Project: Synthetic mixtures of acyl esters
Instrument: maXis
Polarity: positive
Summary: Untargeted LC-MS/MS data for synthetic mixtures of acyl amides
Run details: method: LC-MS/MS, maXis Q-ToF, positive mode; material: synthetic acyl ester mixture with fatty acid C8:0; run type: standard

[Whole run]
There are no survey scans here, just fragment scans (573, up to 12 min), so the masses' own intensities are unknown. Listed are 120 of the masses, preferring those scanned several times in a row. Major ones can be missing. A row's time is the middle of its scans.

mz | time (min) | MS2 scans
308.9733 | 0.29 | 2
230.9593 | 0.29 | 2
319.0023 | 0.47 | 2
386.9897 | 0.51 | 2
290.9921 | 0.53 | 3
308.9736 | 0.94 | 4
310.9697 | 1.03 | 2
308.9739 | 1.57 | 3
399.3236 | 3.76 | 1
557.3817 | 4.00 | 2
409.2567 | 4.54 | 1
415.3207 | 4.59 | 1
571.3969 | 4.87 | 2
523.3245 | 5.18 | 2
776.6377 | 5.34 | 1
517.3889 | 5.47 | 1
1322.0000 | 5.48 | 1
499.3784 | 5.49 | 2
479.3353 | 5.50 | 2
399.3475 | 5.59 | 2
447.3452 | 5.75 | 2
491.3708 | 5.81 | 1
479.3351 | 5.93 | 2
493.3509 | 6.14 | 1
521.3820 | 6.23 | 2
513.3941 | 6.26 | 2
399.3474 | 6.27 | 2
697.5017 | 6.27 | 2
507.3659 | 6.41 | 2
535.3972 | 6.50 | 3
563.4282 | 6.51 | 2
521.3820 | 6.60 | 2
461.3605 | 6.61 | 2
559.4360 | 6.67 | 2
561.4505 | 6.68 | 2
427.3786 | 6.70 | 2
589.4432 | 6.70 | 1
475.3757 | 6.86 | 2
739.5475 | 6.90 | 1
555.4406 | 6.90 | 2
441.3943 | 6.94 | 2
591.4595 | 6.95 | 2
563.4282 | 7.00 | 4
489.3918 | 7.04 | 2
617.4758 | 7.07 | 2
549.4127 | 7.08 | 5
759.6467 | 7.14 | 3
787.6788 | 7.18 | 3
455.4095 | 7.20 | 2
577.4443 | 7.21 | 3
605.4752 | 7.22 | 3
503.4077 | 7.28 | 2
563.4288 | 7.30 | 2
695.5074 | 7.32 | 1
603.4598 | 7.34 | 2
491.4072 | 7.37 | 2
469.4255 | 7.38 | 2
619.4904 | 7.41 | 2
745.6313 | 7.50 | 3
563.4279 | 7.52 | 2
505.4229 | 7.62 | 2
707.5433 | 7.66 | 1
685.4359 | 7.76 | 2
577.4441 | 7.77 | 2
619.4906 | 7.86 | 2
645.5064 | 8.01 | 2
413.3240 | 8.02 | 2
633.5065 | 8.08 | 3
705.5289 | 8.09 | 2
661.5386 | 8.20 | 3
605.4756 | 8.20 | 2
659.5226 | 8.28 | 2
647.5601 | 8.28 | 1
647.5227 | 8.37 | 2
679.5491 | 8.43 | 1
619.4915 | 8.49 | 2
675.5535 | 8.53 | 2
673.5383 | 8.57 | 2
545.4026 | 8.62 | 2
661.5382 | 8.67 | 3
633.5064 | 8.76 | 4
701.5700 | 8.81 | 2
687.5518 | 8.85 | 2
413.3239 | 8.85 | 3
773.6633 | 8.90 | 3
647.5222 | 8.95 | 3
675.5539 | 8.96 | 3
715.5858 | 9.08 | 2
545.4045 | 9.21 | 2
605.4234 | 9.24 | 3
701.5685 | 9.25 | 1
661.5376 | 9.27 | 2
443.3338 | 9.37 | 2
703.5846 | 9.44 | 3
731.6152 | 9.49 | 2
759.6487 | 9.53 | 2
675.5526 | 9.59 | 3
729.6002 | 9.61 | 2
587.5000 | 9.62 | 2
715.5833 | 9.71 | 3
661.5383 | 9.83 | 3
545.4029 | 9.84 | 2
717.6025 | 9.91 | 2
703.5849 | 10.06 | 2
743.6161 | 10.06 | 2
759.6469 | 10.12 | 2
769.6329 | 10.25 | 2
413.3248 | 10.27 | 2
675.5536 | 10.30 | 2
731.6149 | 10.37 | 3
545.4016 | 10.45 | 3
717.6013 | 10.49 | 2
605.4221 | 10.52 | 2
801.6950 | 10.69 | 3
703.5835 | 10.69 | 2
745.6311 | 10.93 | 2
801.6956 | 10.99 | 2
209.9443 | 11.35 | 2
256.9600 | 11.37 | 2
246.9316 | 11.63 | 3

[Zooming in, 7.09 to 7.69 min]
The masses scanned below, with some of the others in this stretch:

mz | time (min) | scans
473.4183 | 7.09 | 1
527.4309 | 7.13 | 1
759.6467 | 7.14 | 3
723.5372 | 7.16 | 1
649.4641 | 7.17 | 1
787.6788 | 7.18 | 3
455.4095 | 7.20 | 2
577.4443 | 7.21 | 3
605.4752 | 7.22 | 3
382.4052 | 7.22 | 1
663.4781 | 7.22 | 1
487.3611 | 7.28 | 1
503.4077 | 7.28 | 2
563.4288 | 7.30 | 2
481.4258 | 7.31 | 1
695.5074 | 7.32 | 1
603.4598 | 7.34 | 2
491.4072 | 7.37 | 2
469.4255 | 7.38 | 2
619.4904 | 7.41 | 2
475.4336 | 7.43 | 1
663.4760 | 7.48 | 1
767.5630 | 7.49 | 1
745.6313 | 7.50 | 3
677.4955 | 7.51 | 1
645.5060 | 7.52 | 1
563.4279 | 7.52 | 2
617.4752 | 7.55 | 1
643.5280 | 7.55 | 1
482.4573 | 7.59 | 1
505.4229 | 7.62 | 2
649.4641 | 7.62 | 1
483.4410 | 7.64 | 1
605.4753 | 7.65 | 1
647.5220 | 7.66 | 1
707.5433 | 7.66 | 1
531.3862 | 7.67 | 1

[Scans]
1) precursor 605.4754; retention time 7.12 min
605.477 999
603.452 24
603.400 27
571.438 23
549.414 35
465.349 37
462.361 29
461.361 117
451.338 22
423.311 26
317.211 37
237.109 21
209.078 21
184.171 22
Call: Likely formula C35H66O6 ([M+Na]+, ion C35H66NaO6+). Estimated probability 0.77.
Assigned peaks:
209.078 C9H14NaO4+
237.109 C11H18NaO4+
317.211 C20H29O3+
423.311 C25H43O5+
451.338 C25H48NaO5+
461.361 C27H50NaO4+
549.414 C31H58NaO6+
605.477 C35H66NaO6+ precursor

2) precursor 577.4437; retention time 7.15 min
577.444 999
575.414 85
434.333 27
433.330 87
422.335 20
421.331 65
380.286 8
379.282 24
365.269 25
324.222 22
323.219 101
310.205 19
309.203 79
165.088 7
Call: Tentative composition C33H62NaO6+. Estimated probability 0.61.
Assigned peaks:
165.088 C8H14NaO2+
309.203 C16H30NaO4+
323.219 C17H32NaO4+
365.269 C22H37O4+
379.282 C21H40NaO4+
421.331 C26H45O4+
433.330 C25H46NaO4+
577.444 C33H62NaO6+ precursor

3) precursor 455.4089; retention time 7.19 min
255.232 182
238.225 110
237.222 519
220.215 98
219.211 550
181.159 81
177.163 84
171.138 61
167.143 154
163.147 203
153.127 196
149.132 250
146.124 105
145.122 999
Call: Likely formula C28H54O4 ([M+H]+, ion C28H55O4+). Estimated probability 0.97. Class: Fatty Acyls.
Structure candidates for C28H54O4 [M+H]+, most likely first:
2-octanoyloxyicosanoic acid, CCCCCCCCCCCCCCCCCCC(OC(=O)CCCCCCC)C(=O)O, p=7%
9-octanoyloxyicosanoic acid, CCCCCCCCCCCC(CCCCCCCC(=O)O)OC(=O)CCCCCCC, p=7%
not listed, p=86%
Assigned peaks:
145.122 C8H17O2+
149.132 C11H17+
153.127 C10H17O+
163.147 C12H19+
167.143 C11H19O+
171.138 C10H19O2+
177.163 C13H21+
181.159 C12H21O+
219.211 C16H27+
237.222 C16H29O+
255.232 C16H31O2+

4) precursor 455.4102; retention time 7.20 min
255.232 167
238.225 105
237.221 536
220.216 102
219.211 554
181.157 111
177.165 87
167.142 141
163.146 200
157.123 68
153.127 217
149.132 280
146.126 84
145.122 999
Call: Likely formula C28H54O4 ([M+H]+, ion C28H55O4+). Estimated probability 0.97. Class: Fatty Acyls.
Structure candidates for C28H54O4 [M+H]+, most likely first:
2-octanoyloxyicosanoic acid, CCCCCCCCCCCCCCCCCCC(OC(=O)CCCCCCC)C(=O)O, p=7%
9-octanoyloxyicosanoic acid, CCCCCCCCCCCC(CCCCCCCC(=O)O)OC(=O)CCCCCCC, p=7%
not listed, p=86%
Assigned peaks:
145.122 C8H17O2+
149.132 C11H17+
153.127 C10H17O+
157.123 C9H17O2+
167.142 C11H19O+
177.165 C13H21+
219.211 C16H27+
237.221 C16H29O+
255.232 C16H31O2+

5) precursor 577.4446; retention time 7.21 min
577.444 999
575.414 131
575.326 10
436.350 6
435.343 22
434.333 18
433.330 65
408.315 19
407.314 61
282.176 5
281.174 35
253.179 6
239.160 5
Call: Composition C33H62NaO6+; not identified further. Estimated probability 0.96. Class: Glycerolipids.
Assigned peaks:
281.174 C16H25O4+
407.314 C23H44NaO4+
433.330 C25H46NaO4+
435.343 C25H48NaO4+
577.444 C33H62NaO6+ precursor

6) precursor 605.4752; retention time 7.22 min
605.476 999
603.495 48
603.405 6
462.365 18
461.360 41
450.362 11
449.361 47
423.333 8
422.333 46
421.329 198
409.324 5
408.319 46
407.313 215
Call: Tentative composition C35H66NaO6+. This scan alone may not settle the call. Estimated probability 0.72.
Assigned peaks:
407.313 C23H44NaO4+
421.329 C24H46NaO4+
461.360 C27H50NaO4+
605.476 C35H66NaO6+ precursor

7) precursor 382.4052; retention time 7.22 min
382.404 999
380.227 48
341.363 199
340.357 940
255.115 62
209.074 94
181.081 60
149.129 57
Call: Composition C25H52NO+; not identified further. This scan alone may not settle the call. Estimated probability 0.97.
Structure candidates for C25H51NO [M+H]+, most likely first:
N-propan-2-yldocosanamide, CCCCCCCCCCCCCCCCCCCCCC(=O)NC(C)C, p=14%
N-propyldocosanamide, CCCCCCCCCCCCCCCCCCCCCC(=O)NCCC, p=5%
not listed, p=81%
Assigned peaks:
340.357 C22H46NO+
382.404 C25H52NO+ precursor

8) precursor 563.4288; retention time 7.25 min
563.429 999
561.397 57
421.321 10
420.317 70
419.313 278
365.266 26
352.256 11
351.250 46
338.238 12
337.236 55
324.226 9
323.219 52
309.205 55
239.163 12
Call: Tentative composition C32H60NaO6+. Estimated probability 0.79.
Assigned peaks:
309.205 C18H29O4+
323.219 C17H32NaO4+
337.236 C20H33O4+
351.250 C19H36NaO4+
365.266 C20H38NaO4+
419.313 C24H44NaO4+
563.429 C32H60NaO6+ precursor

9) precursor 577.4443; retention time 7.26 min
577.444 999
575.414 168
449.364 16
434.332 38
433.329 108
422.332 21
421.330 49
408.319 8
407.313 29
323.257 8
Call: Composition C33H62NaO6+; not identified further.

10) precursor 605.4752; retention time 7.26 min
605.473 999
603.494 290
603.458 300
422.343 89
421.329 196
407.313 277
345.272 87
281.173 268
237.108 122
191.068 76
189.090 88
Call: Tentative composition C35H66NaO6+. This scan alone may not settle the call. Estimated probability 0.72.
Assigned peaks:
189.090 C12H13O2+
191.068 C9H12NaO3+
281.173 C14H26NaO4+
407.313 C23H44NaO4+
421.329 C24H46NaO4+
605.473 C35H66NaO6+ precursor

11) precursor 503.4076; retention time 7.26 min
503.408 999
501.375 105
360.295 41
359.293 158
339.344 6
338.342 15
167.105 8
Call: Likely formula C30H56O4 ([M+Na]+, ion C30H56NaO4+). This scan alone may not settle the call. Estimated probability 0.78.
Structure candidates for C30H56O4 [M+Na]+, most likely first:
CCCCOC(=O)C(CC(C)C)C(C)CC1CCC(CC)(OC(=O)C(CC(C)C)C(C)C)CC1, p=6%
10-nonanoyloxyhenicos-11-enoic acid, CCCCCCCCCC=CC(CCCCCCCCC(=O)O)OC(=O)CCCCCCCC, p=4%
not listed, p=90%
Assigned peaks:
167.105 C8H16NaO2+
359.293 C22H40NaO2+
503.408 C30H56NaO4+ precursor

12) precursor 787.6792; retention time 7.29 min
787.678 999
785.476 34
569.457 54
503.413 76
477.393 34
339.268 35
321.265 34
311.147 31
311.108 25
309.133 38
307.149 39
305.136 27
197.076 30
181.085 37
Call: Tentative composition C48H92NaO6+.

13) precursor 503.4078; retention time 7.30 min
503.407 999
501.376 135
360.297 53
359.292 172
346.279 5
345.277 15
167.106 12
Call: Tentative composition C30H56NaO4+. This scan alone may not settle the call.

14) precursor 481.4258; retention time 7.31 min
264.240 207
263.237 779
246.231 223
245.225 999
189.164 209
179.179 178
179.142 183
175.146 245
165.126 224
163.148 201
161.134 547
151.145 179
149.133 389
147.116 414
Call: Comes out with scan 11, and together they fit one molecule, C30H56O4, as [M+Na]+ there and [M+H]+ here. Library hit: CCCCCCCCCCCC(=O)OC(CC=CCCCCCCCC(=O)O)CCCCCC; C30H56O4; [M+H]+. Chain, branch and double-bond positions are not determined.
Assigned peaks:
147.116 C11H15+
149.133 C11H17+
163.148 C12H19+
179.142 C12H19O+
179.179 C13H23+
189.164 C14H21+
263.237 C18H31O+

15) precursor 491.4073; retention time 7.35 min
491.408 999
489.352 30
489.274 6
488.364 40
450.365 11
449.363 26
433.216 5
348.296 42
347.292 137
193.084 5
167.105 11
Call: Composition C29H56NaO4+; not identified further. Another ion of the same compound would help confirm this.

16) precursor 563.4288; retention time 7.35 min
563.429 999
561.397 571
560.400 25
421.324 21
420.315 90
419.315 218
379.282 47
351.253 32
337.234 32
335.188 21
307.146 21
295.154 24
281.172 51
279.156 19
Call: Tentative composition C32H60NaO6+.

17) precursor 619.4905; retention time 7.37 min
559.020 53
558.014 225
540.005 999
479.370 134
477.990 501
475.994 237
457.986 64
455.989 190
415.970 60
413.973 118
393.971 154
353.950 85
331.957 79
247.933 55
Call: Tentative composition C36H68NaO6+. Another ion of the same compound would help confirm this. Much of the strong signal is not assigned to this ion.

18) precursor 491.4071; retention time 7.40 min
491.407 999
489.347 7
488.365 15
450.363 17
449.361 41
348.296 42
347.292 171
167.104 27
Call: Likely formula C29H56O4 ([M+Na]+, ion C29H56NaO4+). Estimated probability 0.93. Class: Fatty Acyls. Another ion of the same compound would help confirm this.
Assigned peaks:
167.104 C8H16NaO2+
347.292 C21H40NaO2+
449.361 C26H50NaO4+
491.407 C29H56NaO4+ precursor

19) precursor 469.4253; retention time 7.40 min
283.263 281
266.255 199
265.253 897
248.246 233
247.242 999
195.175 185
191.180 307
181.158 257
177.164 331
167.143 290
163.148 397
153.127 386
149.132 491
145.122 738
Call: Elutes with scan 18, and the two masses fit one molecule, C29H56O4, as [M+Na]+ there and [M+H]+ here. That would make the ion C29H57O4+.
Assigned peaks:
145.122 C8H17O2+
149.132 C11H17+
153.127 C10H17O+
163.148 C12H19+
167.143 C11H19O+
177.164 C13H21+
181.158 C12H21O+
191.180 C14H23+
195.175 C13H23O+
247.242 C18H31+
265.253 C18H33O+
283.263 C18H35O2+

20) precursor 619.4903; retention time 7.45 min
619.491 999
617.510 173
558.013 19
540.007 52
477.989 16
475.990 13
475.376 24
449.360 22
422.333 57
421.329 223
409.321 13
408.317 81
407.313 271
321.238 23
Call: Tentative composition C36H68NaO6+. Another ion of the same compound would help confirm this. Estimated probability 0.79.
Assigned peaks:
407.313 C23H44NaO4+
421.329 C24H46NaO4+
449.360 C26H50NaO4+
475.376 C28H52NaO4+
619.491 C36H68NaO6+ precursor

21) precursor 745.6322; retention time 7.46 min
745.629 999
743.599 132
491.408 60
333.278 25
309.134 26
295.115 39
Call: Tentative composition C45H86NaO6+.

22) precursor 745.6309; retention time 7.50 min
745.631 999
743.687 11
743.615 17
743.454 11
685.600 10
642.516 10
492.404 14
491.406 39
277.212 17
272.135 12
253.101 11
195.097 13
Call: Tentative composition C45H86NaO6+. This scan alone may not settle the call.

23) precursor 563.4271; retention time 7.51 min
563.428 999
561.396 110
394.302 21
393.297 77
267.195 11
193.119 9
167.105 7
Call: Likely formula C32H60O6 ([M+Na]+, ion C32H60NaO6+).

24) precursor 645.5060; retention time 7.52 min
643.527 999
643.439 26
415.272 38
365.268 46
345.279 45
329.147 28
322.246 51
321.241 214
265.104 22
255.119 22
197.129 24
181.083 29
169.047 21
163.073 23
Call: Tentative composition C38H70NaO6+. This scan alone may not settle the call. Much of the strong signal is not assigned to this ion.

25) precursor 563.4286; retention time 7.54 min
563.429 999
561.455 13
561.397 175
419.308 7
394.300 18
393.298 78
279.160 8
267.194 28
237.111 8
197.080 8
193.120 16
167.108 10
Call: Likely formula C32H60O6 ([M+Na]+, ion C32H60NaO6+).

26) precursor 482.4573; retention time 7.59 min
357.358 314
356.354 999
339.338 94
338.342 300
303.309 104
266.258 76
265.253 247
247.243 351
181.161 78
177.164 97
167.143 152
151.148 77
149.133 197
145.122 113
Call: Tentative composition C30H60NO3+. This scan alone may not settle the call.

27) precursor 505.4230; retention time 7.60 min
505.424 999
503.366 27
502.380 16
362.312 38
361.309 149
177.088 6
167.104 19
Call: Tentative composition C30H58NaO4+. This scan alone may not settle the call.

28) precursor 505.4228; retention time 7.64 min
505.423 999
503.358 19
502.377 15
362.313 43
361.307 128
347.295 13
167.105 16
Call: Likely formula C30H58O4 ([M+Na]+, ion C30H58NaO4+). Estimated probability 0.73. Class: Fatty Acyls. This scan alone may not settle the call.
Structure candidates for C30H58O4 [M+Na]+, most likely first:
2-hydroxy docosanoic acid-C9:0, CCCCCCCCCCCCCCCCCCCC(OC(=O)CCCCCCCC)C(=O)O, p=9%
9-nonanoyloxyhenicosanoic acid, CCCCCCCCCCCCC(CCCCCCCC(=O)O)OC(=O)CCCCCCCC, p=7%
not listed, p=84%
Assigned peaks:
167.105 C8H16NaO2+
361.307 C22H42NaO2+
505.423 C30H58NaO4+ precursor

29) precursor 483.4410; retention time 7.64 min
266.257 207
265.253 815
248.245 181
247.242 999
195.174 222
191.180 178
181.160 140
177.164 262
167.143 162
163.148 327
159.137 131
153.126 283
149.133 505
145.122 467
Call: Comes out with scan 28, and the two masses fit one molecule, C30H58O4, as [M+Na]+ there and [M+H]+ here. So this ion is probably C30H59O4+.
Assigned peaks:
145.122 C8H17O2+
149.133 C11H17+
159.137 C9H19O2+
163.148 C12H19+
167.143 C11H19O+
177.164 C13H21+
191.180 C14H23+
195.174 C13H23O+
247.242 C18H31+
265.253 C18H33O+

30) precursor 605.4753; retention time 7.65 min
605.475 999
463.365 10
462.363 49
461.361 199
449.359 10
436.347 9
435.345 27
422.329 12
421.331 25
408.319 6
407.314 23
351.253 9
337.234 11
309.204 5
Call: Tentative composition C35H66NaO6+. Estimated probability 0.79.
Assigned peaks:
351.253 C21H35O4+
407.314 C23H44NaO4+
421.331 C26H45O4+
435.345 C25H48NaO4+
449.359 C26H50NaO4+
461.361 C27H50NaO4+
605.475 C35H66NaO6+ precursor

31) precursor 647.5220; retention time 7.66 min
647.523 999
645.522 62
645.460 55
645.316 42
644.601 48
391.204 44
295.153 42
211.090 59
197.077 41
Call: Tentative composition C38H72NaO6+. Another ion of the same compound would help confirm this.

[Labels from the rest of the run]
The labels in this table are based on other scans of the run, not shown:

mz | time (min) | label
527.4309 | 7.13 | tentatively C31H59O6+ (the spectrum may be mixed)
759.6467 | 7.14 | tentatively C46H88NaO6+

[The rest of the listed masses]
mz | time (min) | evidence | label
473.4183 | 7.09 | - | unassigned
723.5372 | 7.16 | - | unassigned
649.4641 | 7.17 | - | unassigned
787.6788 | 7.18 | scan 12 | tentatively C48H92NaO6+
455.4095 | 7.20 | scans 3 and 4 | probably C28H54O4 [M+H]+
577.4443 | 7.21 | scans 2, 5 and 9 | tentatively C33H62NaO6+
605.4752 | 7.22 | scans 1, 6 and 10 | probably C35H66O6 [M+Na]+
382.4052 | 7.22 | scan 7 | probably C25H52NO+
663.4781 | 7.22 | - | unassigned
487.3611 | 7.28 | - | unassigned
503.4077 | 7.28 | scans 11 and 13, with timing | probably [M+Na]+ of the molecule that gives 481.4258 (putatively CCCCCCCCCCCC(=O)OC(CC=CCCCCCCCC(=O)O)CCCCCC or an isomer)
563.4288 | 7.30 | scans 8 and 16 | tentatively C32H60NaO6+
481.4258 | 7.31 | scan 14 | putatively CCCCCCCCCCCC(=O)OC(CC=CCCCCCCCC(=O)O)CCCCCC or an isomer, C30H56O4 [M+H]+
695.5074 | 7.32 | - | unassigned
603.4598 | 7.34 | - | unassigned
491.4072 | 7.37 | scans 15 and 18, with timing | probably [M+Na]+ of the molecule that gives 469.4255 (C29H56O4)
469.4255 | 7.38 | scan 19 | probably C29H56O4 [M+H]+
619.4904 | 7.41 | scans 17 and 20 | tentatively C36H68NaO6+ (the spectrum may be mixed)
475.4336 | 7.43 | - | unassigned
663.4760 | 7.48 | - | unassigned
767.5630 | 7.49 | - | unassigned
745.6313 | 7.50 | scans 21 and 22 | tentatively C45H86NaO6+
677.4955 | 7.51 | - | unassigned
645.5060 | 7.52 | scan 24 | tentatively C38H70NaO6+ (the spectrum may be mixed)
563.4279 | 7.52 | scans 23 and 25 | probably C32H60O6 [M+Na]+
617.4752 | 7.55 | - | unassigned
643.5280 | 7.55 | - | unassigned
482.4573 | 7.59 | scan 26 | tentatively C30H60NO3+
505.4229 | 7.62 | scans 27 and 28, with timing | probably [M+Na]+ of the molecule that gives 483.4410 (C30H58O4)
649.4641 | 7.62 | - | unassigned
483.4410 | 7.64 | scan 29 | probably C30H58O4 [M+H]+
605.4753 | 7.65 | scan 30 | tentatively C35H66NaO6+
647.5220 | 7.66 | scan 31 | tentatively C38H72NaO6+
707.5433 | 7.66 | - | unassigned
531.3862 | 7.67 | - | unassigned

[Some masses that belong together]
- At 7.31 min, 2 masses probably come from one molecule, putatively CCCCCCCCCCCC(=O)OC(CC=CCCCCCCCC(=O)O)CCCCCC or an isomer (C30H56O4): 481.4258 [M+H]+ and 503.4077 [M+Na]+.
- At 7.38 min, 2 masses probably come from one molecule, C29H56O4: 469.4255 [M+H]+ and 491.4072 [M+Na]+.
- At 7.64 min, 2 masses probably come from one molecule, C30H58O4: 483.4410 [M+H]+ and 505.4229 [M+Na]+.